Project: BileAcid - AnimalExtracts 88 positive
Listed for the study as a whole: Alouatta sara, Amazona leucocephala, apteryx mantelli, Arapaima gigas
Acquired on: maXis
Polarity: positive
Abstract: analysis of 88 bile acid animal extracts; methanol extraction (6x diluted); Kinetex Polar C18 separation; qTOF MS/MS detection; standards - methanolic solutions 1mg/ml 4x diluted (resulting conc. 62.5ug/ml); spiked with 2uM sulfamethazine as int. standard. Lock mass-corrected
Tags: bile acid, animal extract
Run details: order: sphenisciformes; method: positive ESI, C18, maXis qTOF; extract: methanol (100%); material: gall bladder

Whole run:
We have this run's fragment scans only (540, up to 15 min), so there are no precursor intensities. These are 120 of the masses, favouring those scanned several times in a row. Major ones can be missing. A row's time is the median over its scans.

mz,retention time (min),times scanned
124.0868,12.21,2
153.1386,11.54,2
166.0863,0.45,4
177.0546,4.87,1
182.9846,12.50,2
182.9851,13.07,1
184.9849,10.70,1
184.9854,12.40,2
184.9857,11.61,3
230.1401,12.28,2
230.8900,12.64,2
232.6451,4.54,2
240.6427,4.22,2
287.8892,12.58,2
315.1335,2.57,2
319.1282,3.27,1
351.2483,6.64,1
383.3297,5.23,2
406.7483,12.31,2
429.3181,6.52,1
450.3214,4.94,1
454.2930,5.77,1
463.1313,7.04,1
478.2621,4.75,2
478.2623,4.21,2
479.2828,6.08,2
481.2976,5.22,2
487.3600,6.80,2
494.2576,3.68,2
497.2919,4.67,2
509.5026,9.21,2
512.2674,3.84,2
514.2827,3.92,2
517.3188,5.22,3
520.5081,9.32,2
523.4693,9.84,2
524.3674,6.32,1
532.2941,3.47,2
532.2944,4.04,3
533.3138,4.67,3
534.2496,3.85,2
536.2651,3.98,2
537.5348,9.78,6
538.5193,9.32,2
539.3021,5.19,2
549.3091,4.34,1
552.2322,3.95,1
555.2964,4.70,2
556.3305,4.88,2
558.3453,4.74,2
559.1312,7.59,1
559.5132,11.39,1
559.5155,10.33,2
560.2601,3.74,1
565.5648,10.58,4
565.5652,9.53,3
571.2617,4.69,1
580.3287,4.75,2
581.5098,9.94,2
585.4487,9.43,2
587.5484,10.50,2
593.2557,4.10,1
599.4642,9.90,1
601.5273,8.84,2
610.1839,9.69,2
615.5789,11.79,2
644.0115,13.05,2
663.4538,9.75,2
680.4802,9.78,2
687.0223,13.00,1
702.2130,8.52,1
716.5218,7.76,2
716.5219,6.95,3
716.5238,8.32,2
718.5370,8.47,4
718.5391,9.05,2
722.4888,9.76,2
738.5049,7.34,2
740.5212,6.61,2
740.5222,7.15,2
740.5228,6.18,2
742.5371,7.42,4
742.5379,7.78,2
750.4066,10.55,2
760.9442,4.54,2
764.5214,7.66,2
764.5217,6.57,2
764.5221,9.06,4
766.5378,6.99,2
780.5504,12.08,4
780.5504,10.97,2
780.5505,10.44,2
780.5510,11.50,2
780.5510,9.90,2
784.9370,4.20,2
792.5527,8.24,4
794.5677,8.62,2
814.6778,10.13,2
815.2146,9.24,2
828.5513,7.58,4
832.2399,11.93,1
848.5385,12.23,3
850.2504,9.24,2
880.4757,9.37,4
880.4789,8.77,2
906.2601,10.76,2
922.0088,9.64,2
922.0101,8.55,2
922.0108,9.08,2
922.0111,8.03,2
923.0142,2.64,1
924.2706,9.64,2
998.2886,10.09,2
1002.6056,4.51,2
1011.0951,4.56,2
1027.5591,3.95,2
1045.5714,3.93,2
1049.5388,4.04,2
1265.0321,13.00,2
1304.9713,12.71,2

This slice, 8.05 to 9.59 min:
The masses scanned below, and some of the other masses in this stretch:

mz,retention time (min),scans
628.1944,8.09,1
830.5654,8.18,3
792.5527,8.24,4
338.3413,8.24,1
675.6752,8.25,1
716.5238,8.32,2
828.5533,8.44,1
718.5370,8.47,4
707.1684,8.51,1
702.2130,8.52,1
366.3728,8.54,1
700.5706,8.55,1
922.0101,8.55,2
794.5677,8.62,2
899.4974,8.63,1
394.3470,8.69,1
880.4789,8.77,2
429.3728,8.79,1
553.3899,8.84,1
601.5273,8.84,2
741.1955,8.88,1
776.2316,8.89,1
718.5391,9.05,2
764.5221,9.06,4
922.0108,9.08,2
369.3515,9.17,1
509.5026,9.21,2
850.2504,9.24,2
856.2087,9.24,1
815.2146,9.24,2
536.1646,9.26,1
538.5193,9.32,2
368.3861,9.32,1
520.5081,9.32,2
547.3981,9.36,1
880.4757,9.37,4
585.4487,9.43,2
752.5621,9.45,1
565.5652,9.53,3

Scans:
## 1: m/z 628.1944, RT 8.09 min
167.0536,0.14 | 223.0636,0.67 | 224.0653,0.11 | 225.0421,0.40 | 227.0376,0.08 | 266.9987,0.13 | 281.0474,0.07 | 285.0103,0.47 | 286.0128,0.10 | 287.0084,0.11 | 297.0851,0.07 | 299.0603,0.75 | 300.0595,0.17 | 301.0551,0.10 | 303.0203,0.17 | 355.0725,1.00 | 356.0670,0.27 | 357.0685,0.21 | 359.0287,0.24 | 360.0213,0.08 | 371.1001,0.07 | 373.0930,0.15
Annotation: Likely siloxane background ion.

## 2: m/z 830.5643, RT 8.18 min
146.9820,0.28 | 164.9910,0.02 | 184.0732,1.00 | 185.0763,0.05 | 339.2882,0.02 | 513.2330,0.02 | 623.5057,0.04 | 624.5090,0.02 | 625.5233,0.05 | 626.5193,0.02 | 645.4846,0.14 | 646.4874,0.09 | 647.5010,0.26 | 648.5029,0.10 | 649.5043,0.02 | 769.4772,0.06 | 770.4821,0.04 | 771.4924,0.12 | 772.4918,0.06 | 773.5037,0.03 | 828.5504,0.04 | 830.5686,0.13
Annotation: Ion formula C46H82NNaO8P+; adduct and structure open.

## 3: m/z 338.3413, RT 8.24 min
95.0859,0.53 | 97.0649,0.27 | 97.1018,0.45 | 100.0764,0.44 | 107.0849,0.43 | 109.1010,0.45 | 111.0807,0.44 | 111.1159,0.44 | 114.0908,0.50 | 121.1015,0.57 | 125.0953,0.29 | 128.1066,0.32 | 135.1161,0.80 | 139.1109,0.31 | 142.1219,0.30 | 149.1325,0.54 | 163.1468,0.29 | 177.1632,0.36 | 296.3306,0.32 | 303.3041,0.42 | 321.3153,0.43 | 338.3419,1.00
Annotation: C22H43NO, [M+H]+: FA 22:1 amide or an isomer (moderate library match).

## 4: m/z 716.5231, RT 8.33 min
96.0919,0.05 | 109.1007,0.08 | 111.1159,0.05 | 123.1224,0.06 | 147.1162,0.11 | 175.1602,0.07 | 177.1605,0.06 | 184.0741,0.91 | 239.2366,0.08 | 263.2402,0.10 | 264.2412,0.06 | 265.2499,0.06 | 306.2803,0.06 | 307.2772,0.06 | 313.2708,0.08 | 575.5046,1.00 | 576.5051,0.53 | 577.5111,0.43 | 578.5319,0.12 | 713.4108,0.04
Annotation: Neutral losses: C2H8NO4P to 575.5046. Ion formula C39H75NO8P+; adduct and structure open. This scan alone may not settle the call.

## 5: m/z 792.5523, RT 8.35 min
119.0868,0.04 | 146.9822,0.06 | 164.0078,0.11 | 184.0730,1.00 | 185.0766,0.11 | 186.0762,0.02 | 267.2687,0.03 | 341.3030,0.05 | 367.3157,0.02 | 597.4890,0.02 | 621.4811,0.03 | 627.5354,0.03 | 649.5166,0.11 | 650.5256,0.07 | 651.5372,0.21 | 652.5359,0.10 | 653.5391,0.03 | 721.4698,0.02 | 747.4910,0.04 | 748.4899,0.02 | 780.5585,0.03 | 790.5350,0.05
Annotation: Ion formula C45H79NO8P+; adduct and structure open. Likely class: Glycerophospholipids. This scan alone may not settle the call.

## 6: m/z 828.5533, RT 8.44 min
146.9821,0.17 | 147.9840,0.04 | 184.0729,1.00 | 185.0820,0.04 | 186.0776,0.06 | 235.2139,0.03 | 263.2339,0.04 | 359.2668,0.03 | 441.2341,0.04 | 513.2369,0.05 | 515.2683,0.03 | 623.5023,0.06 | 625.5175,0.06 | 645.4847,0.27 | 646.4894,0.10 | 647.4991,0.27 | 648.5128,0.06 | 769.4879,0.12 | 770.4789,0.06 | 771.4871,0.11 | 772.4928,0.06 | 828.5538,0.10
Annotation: C48H79NO8P+; most likely C48H78NO8P as [M+H]+. No structure assigned. Likely class: Glycerophospholipids.

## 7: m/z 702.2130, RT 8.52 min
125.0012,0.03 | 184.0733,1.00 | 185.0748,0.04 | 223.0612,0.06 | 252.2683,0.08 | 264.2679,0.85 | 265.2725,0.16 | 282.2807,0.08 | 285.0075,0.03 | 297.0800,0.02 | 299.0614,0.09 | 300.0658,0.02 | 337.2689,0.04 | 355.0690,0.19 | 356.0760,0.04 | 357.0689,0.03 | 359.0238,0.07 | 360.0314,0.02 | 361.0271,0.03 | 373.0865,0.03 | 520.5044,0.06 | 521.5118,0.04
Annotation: Likely siloxane background ion. This scan alone may not settle the call.

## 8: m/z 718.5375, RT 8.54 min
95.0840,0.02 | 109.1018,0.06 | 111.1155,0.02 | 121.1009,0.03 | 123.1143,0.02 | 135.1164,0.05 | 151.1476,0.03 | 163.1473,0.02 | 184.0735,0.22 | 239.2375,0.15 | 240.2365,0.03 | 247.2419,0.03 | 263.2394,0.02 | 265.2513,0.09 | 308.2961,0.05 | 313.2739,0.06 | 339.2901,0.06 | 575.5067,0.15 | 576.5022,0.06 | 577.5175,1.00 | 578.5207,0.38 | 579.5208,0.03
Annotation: Ion formula C39H77NO8P+; adduct and structure open. Likely class: Glycerophospholipids.

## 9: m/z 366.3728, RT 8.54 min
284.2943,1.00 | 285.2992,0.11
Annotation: Tentatively N-cyclohexyloctadecanamide, CCCCCCCCCCCCCCCCCC(=O)NC1CCCCC1 or a related isomer (C24H47NO, [M+H]+).

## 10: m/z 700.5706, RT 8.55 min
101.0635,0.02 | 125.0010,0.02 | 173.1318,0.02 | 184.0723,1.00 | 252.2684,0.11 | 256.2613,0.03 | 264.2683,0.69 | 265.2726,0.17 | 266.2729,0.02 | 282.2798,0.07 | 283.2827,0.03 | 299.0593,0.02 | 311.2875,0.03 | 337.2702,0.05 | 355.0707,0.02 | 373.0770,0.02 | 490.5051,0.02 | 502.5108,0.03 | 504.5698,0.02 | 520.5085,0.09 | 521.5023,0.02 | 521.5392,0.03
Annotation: Fragments are those of a hexosylceramide. Mass fits HexCer 18:1;O2/16:0, C40H77NO8, as [M+H]+. Double-bond positions are not determined.

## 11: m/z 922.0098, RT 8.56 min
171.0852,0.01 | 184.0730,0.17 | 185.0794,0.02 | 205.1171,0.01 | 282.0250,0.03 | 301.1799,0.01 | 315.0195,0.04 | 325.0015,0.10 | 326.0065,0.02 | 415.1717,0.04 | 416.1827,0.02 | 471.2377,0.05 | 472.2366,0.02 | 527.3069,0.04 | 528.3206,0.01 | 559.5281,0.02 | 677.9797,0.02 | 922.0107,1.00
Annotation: Likely siloxane background ion. This scan alone may not settle the call.

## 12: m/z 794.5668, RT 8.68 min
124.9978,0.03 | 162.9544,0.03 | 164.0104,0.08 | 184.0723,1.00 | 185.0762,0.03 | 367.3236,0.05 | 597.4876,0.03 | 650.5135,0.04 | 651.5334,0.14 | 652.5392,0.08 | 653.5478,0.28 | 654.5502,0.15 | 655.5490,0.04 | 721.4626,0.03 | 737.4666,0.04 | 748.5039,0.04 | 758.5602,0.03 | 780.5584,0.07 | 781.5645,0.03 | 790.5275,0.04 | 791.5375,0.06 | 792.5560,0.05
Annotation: Ion formula C45H81NO8P+; adduct and structure open. Likely class: Glycerophospholipids.

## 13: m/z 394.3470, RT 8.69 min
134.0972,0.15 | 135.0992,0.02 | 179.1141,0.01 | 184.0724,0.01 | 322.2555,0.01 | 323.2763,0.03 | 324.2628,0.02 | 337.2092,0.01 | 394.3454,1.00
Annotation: [M+H]+ of C28H43N; best candidate, uncertain: DODPA, CC(C)(C)CC(C)(C)c1ccc(Nc2ccc(C(C)(C)CC(C)(C)C)cc2)cc1. This scan alone may not settle the call.
Possible structures for C28H43N [M+H]+ (probability):
  0.65 DODPA, CC(C)(C)CC(C)(C)c1ccc(Nc2ccc(C(C)(C)CC(C)(C)C)cc2)cc1
  0.11 CCCCCC(C)(C)c1ccc(Nc2ccc(C(C)(C)CCCCC)cc2)cc1
  0.04 CCC(C)(C)C(C)(C)c1ccc(Nc2ccc(C(C)(C)C(C)(C)CC)cc2)cc1
  0.20 something else

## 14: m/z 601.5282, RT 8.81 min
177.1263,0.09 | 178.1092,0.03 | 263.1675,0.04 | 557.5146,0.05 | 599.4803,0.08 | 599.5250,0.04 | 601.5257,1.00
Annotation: C36H70N2NaO3+; most likely C36H70N2O3 as [M+Na]+. No structure assigned. This ion alone may not settle the call.

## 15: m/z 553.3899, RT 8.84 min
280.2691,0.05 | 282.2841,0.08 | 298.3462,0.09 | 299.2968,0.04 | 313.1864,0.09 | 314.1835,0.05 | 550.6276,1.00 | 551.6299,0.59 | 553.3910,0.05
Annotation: Ion formula C30H58NaO5S+; adduct and structure open. This ion alone may not settle the call. Much of the strong signal is not assigned to this ion.

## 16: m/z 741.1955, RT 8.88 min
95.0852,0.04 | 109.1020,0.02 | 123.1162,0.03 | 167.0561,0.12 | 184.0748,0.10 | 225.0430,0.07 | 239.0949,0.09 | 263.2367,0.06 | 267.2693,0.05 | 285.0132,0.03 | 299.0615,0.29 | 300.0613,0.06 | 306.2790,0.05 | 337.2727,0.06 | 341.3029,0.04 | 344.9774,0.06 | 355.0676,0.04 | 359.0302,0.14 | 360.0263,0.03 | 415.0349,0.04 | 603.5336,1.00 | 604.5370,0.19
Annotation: Likely siloxane background ion. This scan alone may not settle the call.

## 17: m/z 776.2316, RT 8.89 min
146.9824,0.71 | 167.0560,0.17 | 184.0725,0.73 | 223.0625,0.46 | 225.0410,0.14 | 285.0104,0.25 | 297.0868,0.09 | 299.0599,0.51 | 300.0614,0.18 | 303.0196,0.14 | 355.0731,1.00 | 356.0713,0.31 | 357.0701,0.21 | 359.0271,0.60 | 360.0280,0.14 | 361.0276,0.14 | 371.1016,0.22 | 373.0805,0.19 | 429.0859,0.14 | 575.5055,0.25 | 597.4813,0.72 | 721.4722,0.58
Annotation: Likely siloxane background ion. This scan alone may not settle the call.

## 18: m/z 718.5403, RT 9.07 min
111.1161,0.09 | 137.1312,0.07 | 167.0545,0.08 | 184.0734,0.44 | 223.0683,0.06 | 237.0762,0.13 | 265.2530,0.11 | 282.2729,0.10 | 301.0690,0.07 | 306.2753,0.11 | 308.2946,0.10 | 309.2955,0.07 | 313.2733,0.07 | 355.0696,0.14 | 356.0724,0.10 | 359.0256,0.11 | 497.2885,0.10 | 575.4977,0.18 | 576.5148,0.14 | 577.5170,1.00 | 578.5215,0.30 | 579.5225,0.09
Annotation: Ion formula C39H77NO8P+; adduct and structure open. Likely class: Glycerophospholipids.

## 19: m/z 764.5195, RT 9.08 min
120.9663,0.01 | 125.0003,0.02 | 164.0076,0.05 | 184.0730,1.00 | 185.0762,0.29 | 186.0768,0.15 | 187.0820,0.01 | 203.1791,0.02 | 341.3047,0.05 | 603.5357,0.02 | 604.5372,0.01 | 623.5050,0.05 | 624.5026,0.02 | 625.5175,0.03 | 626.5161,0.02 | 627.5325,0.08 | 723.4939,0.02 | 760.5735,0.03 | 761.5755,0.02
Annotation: Ion formula C43H75NO8P+; adduct and structure open. Likely class: Glycerophospholipids.

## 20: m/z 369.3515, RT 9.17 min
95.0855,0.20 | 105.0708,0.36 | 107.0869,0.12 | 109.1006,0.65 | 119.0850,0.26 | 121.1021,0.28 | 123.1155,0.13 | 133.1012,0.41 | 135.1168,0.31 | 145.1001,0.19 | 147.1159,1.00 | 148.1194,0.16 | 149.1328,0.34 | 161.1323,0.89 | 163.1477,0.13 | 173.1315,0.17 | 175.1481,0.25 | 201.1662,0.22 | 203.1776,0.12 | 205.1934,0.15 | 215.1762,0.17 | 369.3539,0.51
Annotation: By mass alone: 161.1323 C12H17+, 149.1328 C11H17+, 135.1168 C10H15+, 133.1012 C10H13+, 109.1006 C8H13+.

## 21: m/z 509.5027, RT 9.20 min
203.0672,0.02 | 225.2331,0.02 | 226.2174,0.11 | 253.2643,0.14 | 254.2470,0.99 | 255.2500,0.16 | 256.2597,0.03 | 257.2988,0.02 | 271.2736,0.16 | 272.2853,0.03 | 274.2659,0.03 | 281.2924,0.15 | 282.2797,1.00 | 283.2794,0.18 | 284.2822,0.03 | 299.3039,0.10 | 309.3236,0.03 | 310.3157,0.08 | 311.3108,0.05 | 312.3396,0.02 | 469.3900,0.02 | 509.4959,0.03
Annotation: Tentatively N-[2-(tetradecanoylamino)ethyl]hexadecanamide, CCCCCCCCCCCCCCCC(=O)NCCNC(=O)CCCCCCCCCCCCC or a related isomer (C32H64N2O2, [M+H]+). Likely class: Fatty Acyls.

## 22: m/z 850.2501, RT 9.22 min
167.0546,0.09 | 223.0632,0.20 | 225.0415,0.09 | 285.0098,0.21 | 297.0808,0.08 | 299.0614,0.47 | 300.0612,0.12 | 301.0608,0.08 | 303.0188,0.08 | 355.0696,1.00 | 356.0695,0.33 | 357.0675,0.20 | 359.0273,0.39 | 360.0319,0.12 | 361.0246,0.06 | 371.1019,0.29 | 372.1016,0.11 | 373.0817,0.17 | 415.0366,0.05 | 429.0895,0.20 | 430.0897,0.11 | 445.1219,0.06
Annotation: Likely siloxane background ion.

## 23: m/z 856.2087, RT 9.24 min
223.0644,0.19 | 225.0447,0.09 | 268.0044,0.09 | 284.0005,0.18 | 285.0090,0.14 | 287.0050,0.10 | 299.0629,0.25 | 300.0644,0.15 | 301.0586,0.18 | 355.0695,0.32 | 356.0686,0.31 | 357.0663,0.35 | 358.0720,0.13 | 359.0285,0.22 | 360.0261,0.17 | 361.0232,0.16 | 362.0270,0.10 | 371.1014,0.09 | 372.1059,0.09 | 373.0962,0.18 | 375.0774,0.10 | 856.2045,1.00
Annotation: No annotation.

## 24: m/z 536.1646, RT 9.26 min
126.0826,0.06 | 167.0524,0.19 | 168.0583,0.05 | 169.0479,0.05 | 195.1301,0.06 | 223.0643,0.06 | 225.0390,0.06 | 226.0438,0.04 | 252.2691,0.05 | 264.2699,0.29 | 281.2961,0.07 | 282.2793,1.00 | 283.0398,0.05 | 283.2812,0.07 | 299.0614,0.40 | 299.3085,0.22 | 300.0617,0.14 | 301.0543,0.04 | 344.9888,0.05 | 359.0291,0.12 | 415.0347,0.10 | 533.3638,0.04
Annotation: Likely siloxane background ion. This scan alone may not settle the call.

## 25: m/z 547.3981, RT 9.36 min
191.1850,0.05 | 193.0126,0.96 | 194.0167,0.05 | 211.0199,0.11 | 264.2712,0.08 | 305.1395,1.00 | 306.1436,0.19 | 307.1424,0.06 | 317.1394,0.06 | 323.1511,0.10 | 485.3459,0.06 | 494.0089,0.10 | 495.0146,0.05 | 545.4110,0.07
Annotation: Tentative composition C33H55O6+. This ion alone may not settle the call.

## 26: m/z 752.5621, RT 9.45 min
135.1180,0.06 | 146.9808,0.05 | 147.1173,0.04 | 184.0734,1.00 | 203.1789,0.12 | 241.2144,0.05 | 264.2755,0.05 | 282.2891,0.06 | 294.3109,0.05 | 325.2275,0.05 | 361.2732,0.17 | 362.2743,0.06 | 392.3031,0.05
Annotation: Ion formula C43H79NO7P+; adduct and structure open. Likely class: Glycerophospholipids.

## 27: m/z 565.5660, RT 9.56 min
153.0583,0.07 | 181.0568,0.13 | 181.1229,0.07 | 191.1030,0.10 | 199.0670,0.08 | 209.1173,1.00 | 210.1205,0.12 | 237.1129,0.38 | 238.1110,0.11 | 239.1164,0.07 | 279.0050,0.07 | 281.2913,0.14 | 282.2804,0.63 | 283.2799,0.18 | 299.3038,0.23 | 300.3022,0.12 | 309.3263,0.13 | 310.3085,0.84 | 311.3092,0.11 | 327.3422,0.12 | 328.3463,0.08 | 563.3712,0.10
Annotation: Ion formula C36H73N2O2+; adduct and structure open. This scan alone may not settle the call.

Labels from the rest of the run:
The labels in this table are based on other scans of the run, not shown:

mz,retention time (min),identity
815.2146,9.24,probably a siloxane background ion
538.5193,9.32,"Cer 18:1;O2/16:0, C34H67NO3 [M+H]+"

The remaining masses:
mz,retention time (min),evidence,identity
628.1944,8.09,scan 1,probably a siloxane background ion
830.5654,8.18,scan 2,C46H82NNaO8P+
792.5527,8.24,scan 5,probably C45H79NO8P+
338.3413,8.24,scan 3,"tentatively FA 22:1 amide or an isomer, C22H43NO [M+H]+, usually a lab contaminant"
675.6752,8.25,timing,"probably [2M+H]+ of the molecule that gives 338.3413 (tentatively FA 22:1 amide or an isomer), usually a lab contaminant"
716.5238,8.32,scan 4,probably C39H75NO8P+
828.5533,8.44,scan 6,probably C48H78NO8P [M+H]+
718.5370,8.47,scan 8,C39H77NO8P+
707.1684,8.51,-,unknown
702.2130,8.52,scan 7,probably a siloxane background ion
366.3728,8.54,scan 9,"tentatively N-cyclohexyloctadecanamide or an isomer, C24H47NO [M+H]+, usually a lab contaminant"
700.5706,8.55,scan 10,"HexCer 18:1;O2/16:0, C40H77NO8 [M+H]+"
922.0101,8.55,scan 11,probably a siloxane background ion
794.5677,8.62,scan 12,C45H81NO8P+
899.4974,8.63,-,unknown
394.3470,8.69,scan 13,"tentatively DODPA, C28H43N [M+H]+, usually a lab contaminant"
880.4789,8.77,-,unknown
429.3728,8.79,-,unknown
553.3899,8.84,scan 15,probably C30H58NaO5S+ (the spectrum may be mixed)
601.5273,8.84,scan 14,probably C36H70N2O3 [M+Na]+
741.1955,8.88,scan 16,probably a siloxane background ion
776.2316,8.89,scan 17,probably a siloxane background ion
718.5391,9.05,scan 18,C39H77NO8P+
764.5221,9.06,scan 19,C43H75NO8P+
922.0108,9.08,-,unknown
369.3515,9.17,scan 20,unknown
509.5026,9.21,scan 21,"tentatively N-[2-(tetradecanoylamino)ethyl]hexadecanamide or an isomer, C32H64N2O2 [M+H]+, usually a lab contaminant"
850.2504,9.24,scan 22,probably a siloxane background ion
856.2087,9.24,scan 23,unknown
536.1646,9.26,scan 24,probably a siloxane background ion
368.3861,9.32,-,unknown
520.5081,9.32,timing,probably [M+H-H2O]+ of the molecule that gives 538.5193 (Cer 18:1;O2/16:0)
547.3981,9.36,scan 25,tentatively C33H55O6+
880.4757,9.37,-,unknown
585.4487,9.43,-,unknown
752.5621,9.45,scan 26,C43H79NO7P+
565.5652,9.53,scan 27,probably C36H73N2O2+

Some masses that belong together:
- At 8.24 min, 2 masses probably come from one molecule, tentatively FA 22:1 amide or an isomer (C22H43NO), usually a lab contaminant: 338.3413 [M+H]+ and 675.6752 [2M+H]+.
- At 9.32 min, 2 masses probably come from one molecule, Cer 18:1;O2/16:0 (C34H67NO3): 538.5193 [M+H]+ and 520.5081 [M+H-H2O]+.